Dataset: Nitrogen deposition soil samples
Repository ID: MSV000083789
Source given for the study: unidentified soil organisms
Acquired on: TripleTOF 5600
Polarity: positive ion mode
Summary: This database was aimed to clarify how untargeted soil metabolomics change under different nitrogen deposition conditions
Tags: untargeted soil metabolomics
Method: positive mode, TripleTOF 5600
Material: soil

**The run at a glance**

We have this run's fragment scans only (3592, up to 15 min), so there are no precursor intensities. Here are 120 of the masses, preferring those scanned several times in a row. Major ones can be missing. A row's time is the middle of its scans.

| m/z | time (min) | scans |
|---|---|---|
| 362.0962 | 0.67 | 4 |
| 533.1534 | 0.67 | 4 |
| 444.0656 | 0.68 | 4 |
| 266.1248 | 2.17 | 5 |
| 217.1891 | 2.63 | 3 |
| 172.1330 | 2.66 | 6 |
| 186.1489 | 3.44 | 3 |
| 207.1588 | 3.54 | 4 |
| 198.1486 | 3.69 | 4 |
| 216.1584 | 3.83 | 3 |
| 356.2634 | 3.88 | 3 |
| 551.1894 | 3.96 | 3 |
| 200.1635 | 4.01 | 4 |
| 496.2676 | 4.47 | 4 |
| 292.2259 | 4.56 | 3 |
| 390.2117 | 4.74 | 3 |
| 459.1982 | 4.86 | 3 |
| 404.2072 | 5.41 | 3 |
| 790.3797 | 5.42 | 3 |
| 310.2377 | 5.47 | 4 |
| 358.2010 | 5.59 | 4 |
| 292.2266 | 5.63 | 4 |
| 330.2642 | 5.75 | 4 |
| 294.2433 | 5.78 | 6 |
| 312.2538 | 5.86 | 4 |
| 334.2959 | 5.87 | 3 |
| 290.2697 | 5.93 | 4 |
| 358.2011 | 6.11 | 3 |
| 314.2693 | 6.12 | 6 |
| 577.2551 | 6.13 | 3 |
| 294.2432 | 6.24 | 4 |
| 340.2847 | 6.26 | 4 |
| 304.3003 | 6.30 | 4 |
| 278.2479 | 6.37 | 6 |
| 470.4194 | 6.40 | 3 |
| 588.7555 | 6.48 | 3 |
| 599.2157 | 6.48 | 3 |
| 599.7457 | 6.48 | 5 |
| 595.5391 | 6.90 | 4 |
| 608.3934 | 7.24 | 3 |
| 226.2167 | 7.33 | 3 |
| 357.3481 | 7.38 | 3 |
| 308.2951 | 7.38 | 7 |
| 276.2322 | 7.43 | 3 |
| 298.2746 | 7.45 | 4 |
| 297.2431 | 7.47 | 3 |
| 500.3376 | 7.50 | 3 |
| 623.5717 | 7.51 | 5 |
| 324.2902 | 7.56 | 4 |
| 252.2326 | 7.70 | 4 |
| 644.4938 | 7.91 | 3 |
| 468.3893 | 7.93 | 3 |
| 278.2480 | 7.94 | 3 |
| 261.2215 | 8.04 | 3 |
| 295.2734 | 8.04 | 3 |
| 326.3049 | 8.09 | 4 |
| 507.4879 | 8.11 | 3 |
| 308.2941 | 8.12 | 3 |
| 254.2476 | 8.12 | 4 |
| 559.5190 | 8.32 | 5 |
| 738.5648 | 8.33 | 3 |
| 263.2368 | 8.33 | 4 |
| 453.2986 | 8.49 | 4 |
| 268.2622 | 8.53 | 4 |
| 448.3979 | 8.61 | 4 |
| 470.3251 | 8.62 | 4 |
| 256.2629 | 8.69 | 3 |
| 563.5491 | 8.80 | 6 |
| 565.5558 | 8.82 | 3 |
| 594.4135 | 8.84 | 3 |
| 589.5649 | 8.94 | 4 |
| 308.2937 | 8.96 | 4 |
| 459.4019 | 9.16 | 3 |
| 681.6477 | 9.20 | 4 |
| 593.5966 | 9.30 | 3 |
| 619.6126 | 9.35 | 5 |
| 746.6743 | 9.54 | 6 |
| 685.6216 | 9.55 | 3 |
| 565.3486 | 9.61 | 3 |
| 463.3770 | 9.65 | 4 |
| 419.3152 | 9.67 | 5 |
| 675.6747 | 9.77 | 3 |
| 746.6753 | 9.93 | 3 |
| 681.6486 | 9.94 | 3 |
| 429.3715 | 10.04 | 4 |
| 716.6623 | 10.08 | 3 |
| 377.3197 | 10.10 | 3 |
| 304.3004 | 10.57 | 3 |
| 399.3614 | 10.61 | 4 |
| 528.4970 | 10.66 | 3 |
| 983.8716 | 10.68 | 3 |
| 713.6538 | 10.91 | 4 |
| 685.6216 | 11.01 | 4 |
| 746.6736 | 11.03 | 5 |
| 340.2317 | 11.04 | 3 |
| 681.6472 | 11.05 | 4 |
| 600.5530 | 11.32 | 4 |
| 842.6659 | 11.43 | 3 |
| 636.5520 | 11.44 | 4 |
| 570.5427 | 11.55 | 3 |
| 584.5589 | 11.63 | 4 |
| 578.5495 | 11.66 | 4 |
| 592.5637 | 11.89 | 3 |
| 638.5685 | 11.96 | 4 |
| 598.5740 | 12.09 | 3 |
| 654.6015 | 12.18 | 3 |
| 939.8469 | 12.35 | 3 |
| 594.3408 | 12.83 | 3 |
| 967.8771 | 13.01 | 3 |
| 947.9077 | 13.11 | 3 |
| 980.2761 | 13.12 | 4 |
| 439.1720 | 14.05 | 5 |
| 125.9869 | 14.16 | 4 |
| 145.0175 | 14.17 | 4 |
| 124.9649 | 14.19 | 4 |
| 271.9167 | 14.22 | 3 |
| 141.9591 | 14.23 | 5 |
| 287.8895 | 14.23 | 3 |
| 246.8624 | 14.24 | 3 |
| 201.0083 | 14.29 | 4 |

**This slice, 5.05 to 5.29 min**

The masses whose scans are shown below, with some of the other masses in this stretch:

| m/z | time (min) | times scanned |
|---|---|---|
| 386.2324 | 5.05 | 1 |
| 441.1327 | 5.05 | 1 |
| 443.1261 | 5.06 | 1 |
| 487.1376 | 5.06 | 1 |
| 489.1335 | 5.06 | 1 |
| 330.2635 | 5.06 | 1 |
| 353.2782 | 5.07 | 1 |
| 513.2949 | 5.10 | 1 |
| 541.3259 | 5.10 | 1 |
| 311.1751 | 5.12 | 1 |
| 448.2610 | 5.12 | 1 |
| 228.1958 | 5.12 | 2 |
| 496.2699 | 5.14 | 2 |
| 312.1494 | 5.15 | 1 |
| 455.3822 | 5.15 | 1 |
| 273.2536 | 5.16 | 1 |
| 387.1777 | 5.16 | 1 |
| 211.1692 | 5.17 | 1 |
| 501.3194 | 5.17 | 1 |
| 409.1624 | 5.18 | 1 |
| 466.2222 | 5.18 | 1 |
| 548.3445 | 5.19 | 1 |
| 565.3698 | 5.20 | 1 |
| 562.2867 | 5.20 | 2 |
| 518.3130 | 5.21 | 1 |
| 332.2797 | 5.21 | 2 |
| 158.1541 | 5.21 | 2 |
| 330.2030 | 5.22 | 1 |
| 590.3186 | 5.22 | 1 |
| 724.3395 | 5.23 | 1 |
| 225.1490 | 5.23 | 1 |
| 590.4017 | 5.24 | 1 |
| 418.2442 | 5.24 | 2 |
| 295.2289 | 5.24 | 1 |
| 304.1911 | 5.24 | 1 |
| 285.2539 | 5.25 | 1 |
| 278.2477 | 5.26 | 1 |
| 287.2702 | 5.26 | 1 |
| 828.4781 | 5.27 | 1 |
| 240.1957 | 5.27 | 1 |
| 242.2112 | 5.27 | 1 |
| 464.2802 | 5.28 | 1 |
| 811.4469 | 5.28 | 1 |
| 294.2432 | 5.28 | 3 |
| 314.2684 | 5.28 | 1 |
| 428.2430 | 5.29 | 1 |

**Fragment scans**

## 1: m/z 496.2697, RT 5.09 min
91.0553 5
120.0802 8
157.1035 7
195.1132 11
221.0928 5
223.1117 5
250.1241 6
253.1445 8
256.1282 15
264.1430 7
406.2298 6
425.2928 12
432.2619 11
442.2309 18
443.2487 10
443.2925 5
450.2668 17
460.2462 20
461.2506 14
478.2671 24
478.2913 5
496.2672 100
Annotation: Tentative composition C29H38NO6+.

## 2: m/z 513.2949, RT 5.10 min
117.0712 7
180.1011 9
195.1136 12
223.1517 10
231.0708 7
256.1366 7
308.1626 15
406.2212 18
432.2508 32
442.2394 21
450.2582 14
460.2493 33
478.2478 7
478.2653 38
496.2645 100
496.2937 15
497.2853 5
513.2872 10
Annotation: Tentative composition C29H41N2O6+. Another ion of the same compound would help confirm this.

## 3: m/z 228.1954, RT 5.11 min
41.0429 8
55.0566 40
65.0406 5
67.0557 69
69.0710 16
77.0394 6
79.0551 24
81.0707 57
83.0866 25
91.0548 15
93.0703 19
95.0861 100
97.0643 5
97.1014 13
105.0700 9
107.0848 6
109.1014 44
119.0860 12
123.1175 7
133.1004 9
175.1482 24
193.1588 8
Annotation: Ion formula C13H26NO2+; adduct and structure open. Confidence 1.00.
Peak formulas, by exact mass: 67.0557 C5H7+ loss of C8H19NO2 | 69.0710 C5H9+ loss of C8H17NO2 | 77.0394 C6H5+ | 79.0551 C6H7+ | 81.0707 C6H9+ loss of C7H17NO2 | 83.0866 C6H11+ loss of C7H15NO2 | 91.0548 C7H7+ | 93.0703 C7H9+ | 95.0861 C7H11+ loss of C6H15NO2 | 97.0643 C6H9O+ loss of C7H17NO | 97.1014 C7H13+ loss of C6H13NO2 | 105.0700 C8H9+ | 107.0848 C8H11+ | 109.1014 C8H13+ loss of C5H13NO2 | 119.0860 C9H11+ | 123.1175 C9H15+ loss of C4H11NO2 | 133.1004 C10H13+ | 175.1482 C13H19+ loss of 2 H2O + NH3 | 193.1588 C13H21O+ loss of H2O + NH3

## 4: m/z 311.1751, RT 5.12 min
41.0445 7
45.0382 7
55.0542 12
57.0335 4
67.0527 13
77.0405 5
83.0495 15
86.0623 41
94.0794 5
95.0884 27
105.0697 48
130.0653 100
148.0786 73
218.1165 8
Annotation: Likely formula C19H22N2O2 ([M+H]+, ion C19H23N2O2+). Confidence 0.77.
Peak formulas, by exact mass: 55.0542 C4H7+ | 57.0335 C3H5O+ | 83.0495 C5H7O+ | 105.0697 C8H9+ | 130.0653 C9H8N+ loss of C10H15NO2 | 218.1165 C13H16NO2+ loss of C6H7N

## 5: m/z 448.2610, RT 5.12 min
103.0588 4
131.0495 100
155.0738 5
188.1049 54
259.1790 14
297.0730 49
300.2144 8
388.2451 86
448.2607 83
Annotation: Tentative formulas, best first: C25H39NO4P+, score 0.28.

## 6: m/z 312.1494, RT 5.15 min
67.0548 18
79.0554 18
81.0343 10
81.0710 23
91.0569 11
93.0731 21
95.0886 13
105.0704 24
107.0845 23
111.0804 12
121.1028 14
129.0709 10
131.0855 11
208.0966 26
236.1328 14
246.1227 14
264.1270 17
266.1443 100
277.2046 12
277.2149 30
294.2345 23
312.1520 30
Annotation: Mass differences fit CH2O2 to 266.1443. Small ions: 129.0709 C10H9+, 105.0704 C8H9+, 81.0710 C6H9+, 79.0554 C6H7+, 67.0548 C5H7+.

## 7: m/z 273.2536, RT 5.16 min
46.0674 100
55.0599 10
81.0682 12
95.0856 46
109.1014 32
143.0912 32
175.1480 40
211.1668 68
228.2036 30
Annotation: Small ions: 109.1014 C8H13+, 95.0856 C7H11+.

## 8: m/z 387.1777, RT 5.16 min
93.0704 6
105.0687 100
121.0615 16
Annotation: [M+H]+ of C22H26O6; best candidate, uncertain: Cc1ccc(C2OC3COC(c4ccc(C)cc4)OC3C(C(O)CO)O2)cc1. Confidence 0.66.
Structure candidates for C22H26O6 [M+H]+, most likely first: Cc1ccc(C2OC3COC(c4ccc(C)cc4)OC3C(C(O)CO)O2)cc1, p=0.66 | Cc1ccccc1C1OC2COC(c3ccccc3C)OC2C(C(O)CO)O1, p=0.03 | not listed, p=0.31
Peak formulas, by exact mass: 93.0704 C7H9+ | 105.0687 C8H9+

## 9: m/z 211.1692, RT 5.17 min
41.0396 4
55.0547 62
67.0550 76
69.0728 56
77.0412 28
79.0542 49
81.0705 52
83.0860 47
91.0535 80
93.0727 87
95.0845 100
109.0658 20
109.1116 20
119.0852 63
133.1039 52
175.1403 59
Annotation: Likely formula C13H22O2 ([M+H]+, ion C13H23O2+). Confidence 0.73.
Peak formulas, by exact mass: 41.0396 C3H5+ loss of C10H18O2 | 55.0547 C4H7+ loss of C9H16O2 | 67.0550 C5H7+ loss of C8H16O2 | 79.0542 C6H7+ loss of C7H16O2 | 81.0705 C6H9+ loss of C7H14O2 | 83.0860 C6H11+ loss of C7H12O2 | 91.0535 C7H7+ | 95.0845 C7H11+ loss of C6H12O2 | 109.0658 C7H9O+ loss of C6H14O

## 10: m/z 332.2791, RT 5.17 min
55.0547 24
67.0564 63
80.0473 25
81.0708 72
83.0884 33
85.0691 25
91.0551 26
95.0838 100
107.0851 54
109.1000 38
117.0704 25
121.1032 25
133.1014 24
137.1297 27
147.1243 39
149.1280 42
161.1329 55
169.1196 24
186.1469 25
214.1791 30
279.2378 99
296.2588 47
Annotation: Tentative composition C18H38NO4+.

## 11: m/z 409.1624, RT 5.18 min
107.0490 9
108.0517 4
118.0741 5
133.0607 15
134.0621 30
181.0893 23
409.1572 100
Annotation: Elutes with scan 8, and the two masses fit one molecule, C22H26O6, as [M+H]+ there and [M+Na]+ here. From this scan alone: Tentative formulas, best first: C16H29N2O8S+, score 0.09.

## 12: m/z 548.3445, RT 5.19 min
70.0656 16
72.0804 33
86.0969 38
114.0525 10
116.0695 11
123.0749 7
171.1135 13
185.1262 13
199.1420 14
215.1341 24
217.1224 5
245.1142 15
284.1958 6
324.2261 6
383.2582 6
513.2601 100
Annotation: Small ions: 116.0695 C5H10NO2+, 86.0969 C5H12N+, 72.0804 C4H10N+, 70.0656 C4H8N+.

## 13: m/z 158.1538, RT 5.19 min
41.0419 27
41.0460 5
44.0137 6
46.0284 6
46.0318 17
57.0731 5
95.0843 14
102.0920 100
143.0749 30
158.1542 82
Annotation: Likely formula C9H19NO ([M+H]+, ion C9H20NO+). Confidence 0.92.
Structure candidates for C9H19NO [M+H]+, most likely first: N-tert-butyl-2,2-dimethylpropanamide, CC(C)(C)NC(=O)C(C)(C)C, p=0.20 | 3-(tert-butylamino)pentan-2-one, CCC(NC(C)(C)C)C(C)=O, p=0.05 | N-butan-2-yl-2-methylbutanamide, CCC(C)NC(=O)C(C)CC, p=0.04 | not listed, p=0.71
Peak formulas, by exact mass: 44.0137 CH2NO+ loss of C8H18 | 46.0284 CH4NO+ loss of C8H16 | 95.0843 C7H11+ | 102.0920 C5H12NO+ loss of C4H8 | 158.1542 precursor

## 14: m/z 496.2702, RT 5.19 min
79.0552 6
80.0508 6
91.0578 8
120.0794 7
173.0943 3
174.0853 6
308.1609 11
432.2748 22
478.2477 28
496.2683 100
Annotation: Tentative composition C29H38NO6+. This scan alone may not settle the call.

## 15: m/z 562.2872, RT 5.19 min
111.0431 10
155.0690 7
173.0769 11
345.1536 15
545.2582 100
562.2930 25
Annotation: Tentative composition C26H44NO12+. Confidence 0.69.
Peak formulas, by exact mass: 111.0431 C6H7O2+ | 155.0690 C8H11O3+ | 345.1536 C16H25O8+ | 545.2582 C26H41O12+ loss of NH3

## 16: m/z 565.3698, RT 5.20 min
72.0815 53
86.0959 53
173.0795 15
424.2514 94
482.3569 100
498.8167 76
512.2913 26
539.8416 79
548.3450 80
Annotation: Tentative formulas, best first: C27H53N2O10+, score 0.33. Mass differences fit NH3 to 548.3450. Small ions: 86.0959 C5H12N+, 72.0815 C4H10N+.

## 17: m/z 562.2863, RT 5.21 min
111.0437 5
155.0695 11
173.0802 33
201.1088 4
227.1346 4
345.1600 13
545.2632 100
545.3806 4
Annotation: Tentative composition C26H44NO12+. Confidence 0.68.
Peak formulas, by exact mass: 111.0437 C6H7O2+ | 155.0695 C8H11O3+ | 173.0802 C8H13O4+ | 545.2632 C26H41O12+ loss of NH3

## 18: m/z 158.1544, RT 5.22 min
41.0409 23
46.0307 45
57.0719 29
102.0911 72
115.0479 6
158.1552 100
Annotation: Tentative composition C9H20NO+. This scan alone may not settle the call.

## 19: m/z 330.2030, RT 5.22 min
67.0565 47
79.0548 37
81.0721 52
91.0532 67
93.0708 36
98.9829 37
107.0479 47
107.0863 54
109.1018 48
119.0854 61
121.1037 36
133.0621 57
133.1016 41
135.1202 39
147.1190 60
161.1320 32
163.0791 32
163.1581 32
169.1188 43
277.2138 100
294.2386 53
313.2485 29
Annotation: Small ions: 133.1016 C10H13+, 109.1018 C8H13+, 107.0863 C8H11+, 93.0708 C7H9+, 79.0548 C6H7+.

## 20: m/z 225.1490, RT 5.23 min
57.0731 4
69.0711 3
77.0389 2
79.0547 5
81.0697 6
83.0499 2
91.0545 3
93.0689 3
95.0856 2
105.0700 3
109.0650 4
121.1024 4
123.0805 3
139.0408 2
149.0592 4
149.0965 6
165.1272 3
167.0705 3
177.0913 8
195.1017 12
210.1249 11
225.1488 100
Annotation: Likely formula C13H20O3 ([M+H]+, ion C13H21O3+). Confidence 0.96.
Peak formulas, by exact mass: 69.0711 C5H9+ loss of C8H12O3 | 77.0389 C6H5+ loss of C7H16O3 | 79.0547 C6H7+ loss of C7H14O3 | 81.0697 C6H9+ loss of C7H12O3 | 83.0499 C5H7O+ loss of C8H14O2 | 91.0545 C7H7+ loss of C6H14O3 | 93.0689 C7H9+ loss of C6H12O3 | 95.0856 C7H11+ loss of C6H10O3 | 105.0700 C8H9+ loss of C5H12O3 | 109.0650 C7H9O+ loss of C6H12O2 | 121.1024 C9H13+ loss of C4H8O3 | 123.0805 C8H11O+ loss of C5H10O2 | 149.0965 C10H13O+ loss of C3H8O2 | 165.1272 C11H17O+ loss of C2H4O2 | 167.0705 C9H11O3+ loss of C4H10 | 177.0913 C11H13O2+ | 195.1017 C11H15O3+ loss of C2H6 | 225.1488 precursor

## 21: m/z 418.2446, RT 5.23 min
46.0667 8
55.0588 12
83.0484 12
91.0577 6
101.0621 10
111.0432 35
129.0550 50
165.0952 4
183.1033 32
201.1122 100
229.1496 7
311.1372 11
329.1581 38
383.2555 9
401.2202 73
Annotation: Ion formula C20H36NO8+; adduct and structure open. Confidence 1.00.
Peak formulas, by exact mass: 83.0484 C5H7O+ | 111.0432 C6H7O2+ | 129.0550 C6H9O3+ | 183.1033 C10H15O3+ | 201.1122 C10H17O4+ | 329.1581 C16H25O7+ loss of C4H11NO | 401.2202 C20H33O8+ loss of NH3

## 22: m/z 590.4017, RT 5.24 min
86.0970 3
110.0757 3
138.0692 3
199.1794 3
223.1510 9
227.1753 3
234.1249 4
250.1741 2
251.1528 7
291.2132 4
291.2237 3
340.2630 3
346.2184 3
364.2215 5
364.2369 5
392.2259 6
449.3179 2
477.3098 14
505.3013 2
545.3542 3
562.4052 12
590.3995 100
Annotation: Likely formula C30H51N7O5 ([M+H]+, ion C30H52N7O5+). Confidence 0.74.
Peak formulas, by exact mass: 86.0970 C5H12N+ | 223.1510 C6H19N6O3+ | 227.1753 C12H23N2O2+ | 234.1249 C12H16N3O2+ | 251.1528 C17H19N2+ | 340.2630 C23H34NO+ | 346.2184 C13H28N7O4+ | 364.2215 C19H30N3O4+ | 364.2369 C18H30N5O3+ | 392.2259 C19H30N5O4+ loss of C11H22N2O | 477.3098 C25H41N4O5+ loss of C5H11N3 | 562.4052 C29H52N7O4+ loss of CO | 590.3995 precursor

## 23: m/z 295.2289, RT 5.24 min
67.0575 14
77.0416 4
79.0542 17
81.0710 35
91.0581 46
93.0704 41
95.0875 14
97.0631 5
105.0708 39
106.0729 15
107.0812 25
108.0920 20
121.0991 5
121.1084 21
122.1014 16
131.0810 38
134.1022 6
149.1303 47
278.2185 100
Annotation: Tentative composition C18H31O3+. Possibly formed in the source. Much of the strong signal is not assigned to this ion.

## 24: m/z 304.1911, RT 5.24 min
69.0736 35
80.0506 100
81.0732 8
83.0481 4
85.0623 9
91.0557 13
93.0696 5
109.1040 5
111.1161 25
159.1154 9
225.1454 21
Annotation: Small ions: 111.1161 C8H15+, 80.0506 C5H6N+.

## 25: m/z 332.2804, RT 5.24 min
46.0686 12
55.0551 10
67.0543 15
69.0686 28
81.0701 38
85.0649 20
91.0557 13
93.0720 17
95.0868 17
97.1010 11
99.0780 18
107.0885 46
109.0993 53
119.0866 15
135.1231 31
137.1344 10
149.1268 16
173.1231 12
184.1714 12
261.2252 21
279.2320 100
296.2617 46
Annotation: Tentative composition C18H38NO4+.

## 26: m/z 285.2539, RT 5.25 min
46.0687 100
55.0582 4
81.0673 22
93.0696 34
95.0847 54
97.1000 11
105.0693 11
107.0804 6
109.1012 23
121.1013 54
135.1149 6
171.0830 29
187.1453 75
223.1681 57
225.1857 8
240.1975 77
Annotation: Tentative composition C16H33N2O2+. Confidence 0.51.
Peak formulas, by exact mass: 93.0696 C7H9+ | 95.0847 C7H11+ loss of C9H22N2O2 | 97.1000 C7H13+ loss of C9H20N2O2 | 105.0693 C8H9+ | 107.0804 C3H11N2O2+ loss of C13H22 | 109.1012 C8H13+ loss of C8H20N2O2 | 121.1013 C9H13+ | 187.1453 C9H19N2O2+ loss of C7H14 | 225.1857 C14H25O2+ loss of C2H8N2 | 240.1975 C14H26NO2+ loss of C2H7N

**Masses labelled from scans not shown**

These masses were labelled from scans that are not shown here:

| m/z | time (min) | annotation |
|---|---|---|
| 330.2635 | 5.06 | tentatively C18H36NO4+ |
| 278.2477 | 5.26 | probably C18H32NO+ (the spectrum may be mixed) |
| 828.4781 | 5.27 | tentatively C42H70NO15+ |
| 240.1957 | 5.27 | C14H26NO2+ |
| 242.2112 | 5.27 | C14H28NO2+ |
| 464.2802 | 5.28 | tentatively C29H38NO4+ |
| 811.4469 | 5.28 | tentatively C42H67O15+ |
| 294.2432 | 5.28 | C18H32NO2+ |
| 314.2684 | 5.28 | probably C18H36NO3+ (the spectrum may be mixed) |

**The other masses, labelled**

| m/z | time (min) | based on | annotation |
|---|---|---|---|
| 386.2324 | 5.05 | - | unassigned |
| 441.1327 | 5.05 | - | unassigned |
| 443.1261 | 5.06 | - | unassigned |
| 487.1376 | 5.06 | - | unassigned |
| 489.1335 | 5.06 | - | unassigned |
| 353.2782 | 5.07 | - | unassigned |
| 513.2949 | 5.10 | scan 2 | tentatively C29H41N2O6+ |
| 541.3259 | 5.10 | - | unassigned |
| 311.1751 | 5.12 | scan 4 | probably C19H22N2O2 [M+H]+ |
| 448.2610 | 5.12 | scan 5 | unassigned |
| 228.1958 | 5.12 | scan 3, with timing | probably [M+NH4]+ of the molecule that gives 211.1692 (C13H22O2) |
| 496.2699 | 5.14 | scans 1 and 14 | tentatively C29H38NO6+ |
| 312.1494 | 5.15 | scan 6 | unassigned |
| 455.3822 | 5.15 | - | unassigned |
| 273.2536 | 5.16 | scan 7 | unassigned |
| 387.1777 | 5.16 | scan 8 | tentatively Cc1ccc(C2OC3COC(c4ccc(C)cc4)OC3C(C(O)CO)O2)cc1, C22H26O6 [M+H]+ |
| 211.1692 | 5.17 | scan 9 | probably C13H22O2 [M+H]+ |
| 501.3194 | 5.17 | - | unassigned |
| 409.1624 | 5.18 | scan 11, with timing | probably [M+Na]+ of the molecule that gives 387.1777 (C22H26O6) |
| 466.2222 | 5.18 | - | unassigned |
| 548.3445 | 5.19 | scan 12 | unassigned |
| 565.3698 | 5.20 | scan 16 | unassigned |
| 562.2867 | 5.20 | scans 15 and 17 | tentatively C26H44NO12+ |
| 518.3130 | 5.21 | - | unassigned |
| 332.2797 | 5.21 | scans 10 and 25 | tentatively C18H38NO4+ |
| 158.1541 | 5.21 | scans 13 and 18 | probably C9H19NO [M+H]+ |
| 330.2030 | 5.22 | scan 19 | unassigned |
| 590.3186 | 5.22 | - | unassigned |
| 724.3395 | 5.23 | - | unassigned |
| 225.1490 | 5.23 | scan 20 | probably C13H20O3 [M+H]+ |
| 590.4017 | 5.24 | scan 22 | probably C30H51N7O5 [M+H]+ |
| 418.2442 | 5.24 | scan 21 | C20H36NO8+ |
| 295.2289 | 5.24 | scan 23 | tentatively C18H31O3+ (the spectrum may be mixed) |
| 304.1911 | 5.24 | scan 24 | unassigned |
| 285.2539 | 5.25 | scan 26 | tentatively C16H33N2O2+ |
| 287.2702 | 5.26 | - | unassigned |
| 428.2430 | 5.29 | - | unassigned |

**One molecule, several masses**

- At 5.16 min, 2 masses probably come from one molecule, tentatively Cc1ccc(C2OC3COC(c4ccc(C)cc4)OC3C(C(O)CO)O2)cc1 (C22H26O6): 387.1777 [M+H]+ and 409.1624 [M+Na]+.
- At 5.17 min, 2 masses probably come from one molecule, C13H22O2: 211.1692 [M+H]+ and 228.1958 [M+NH4]+.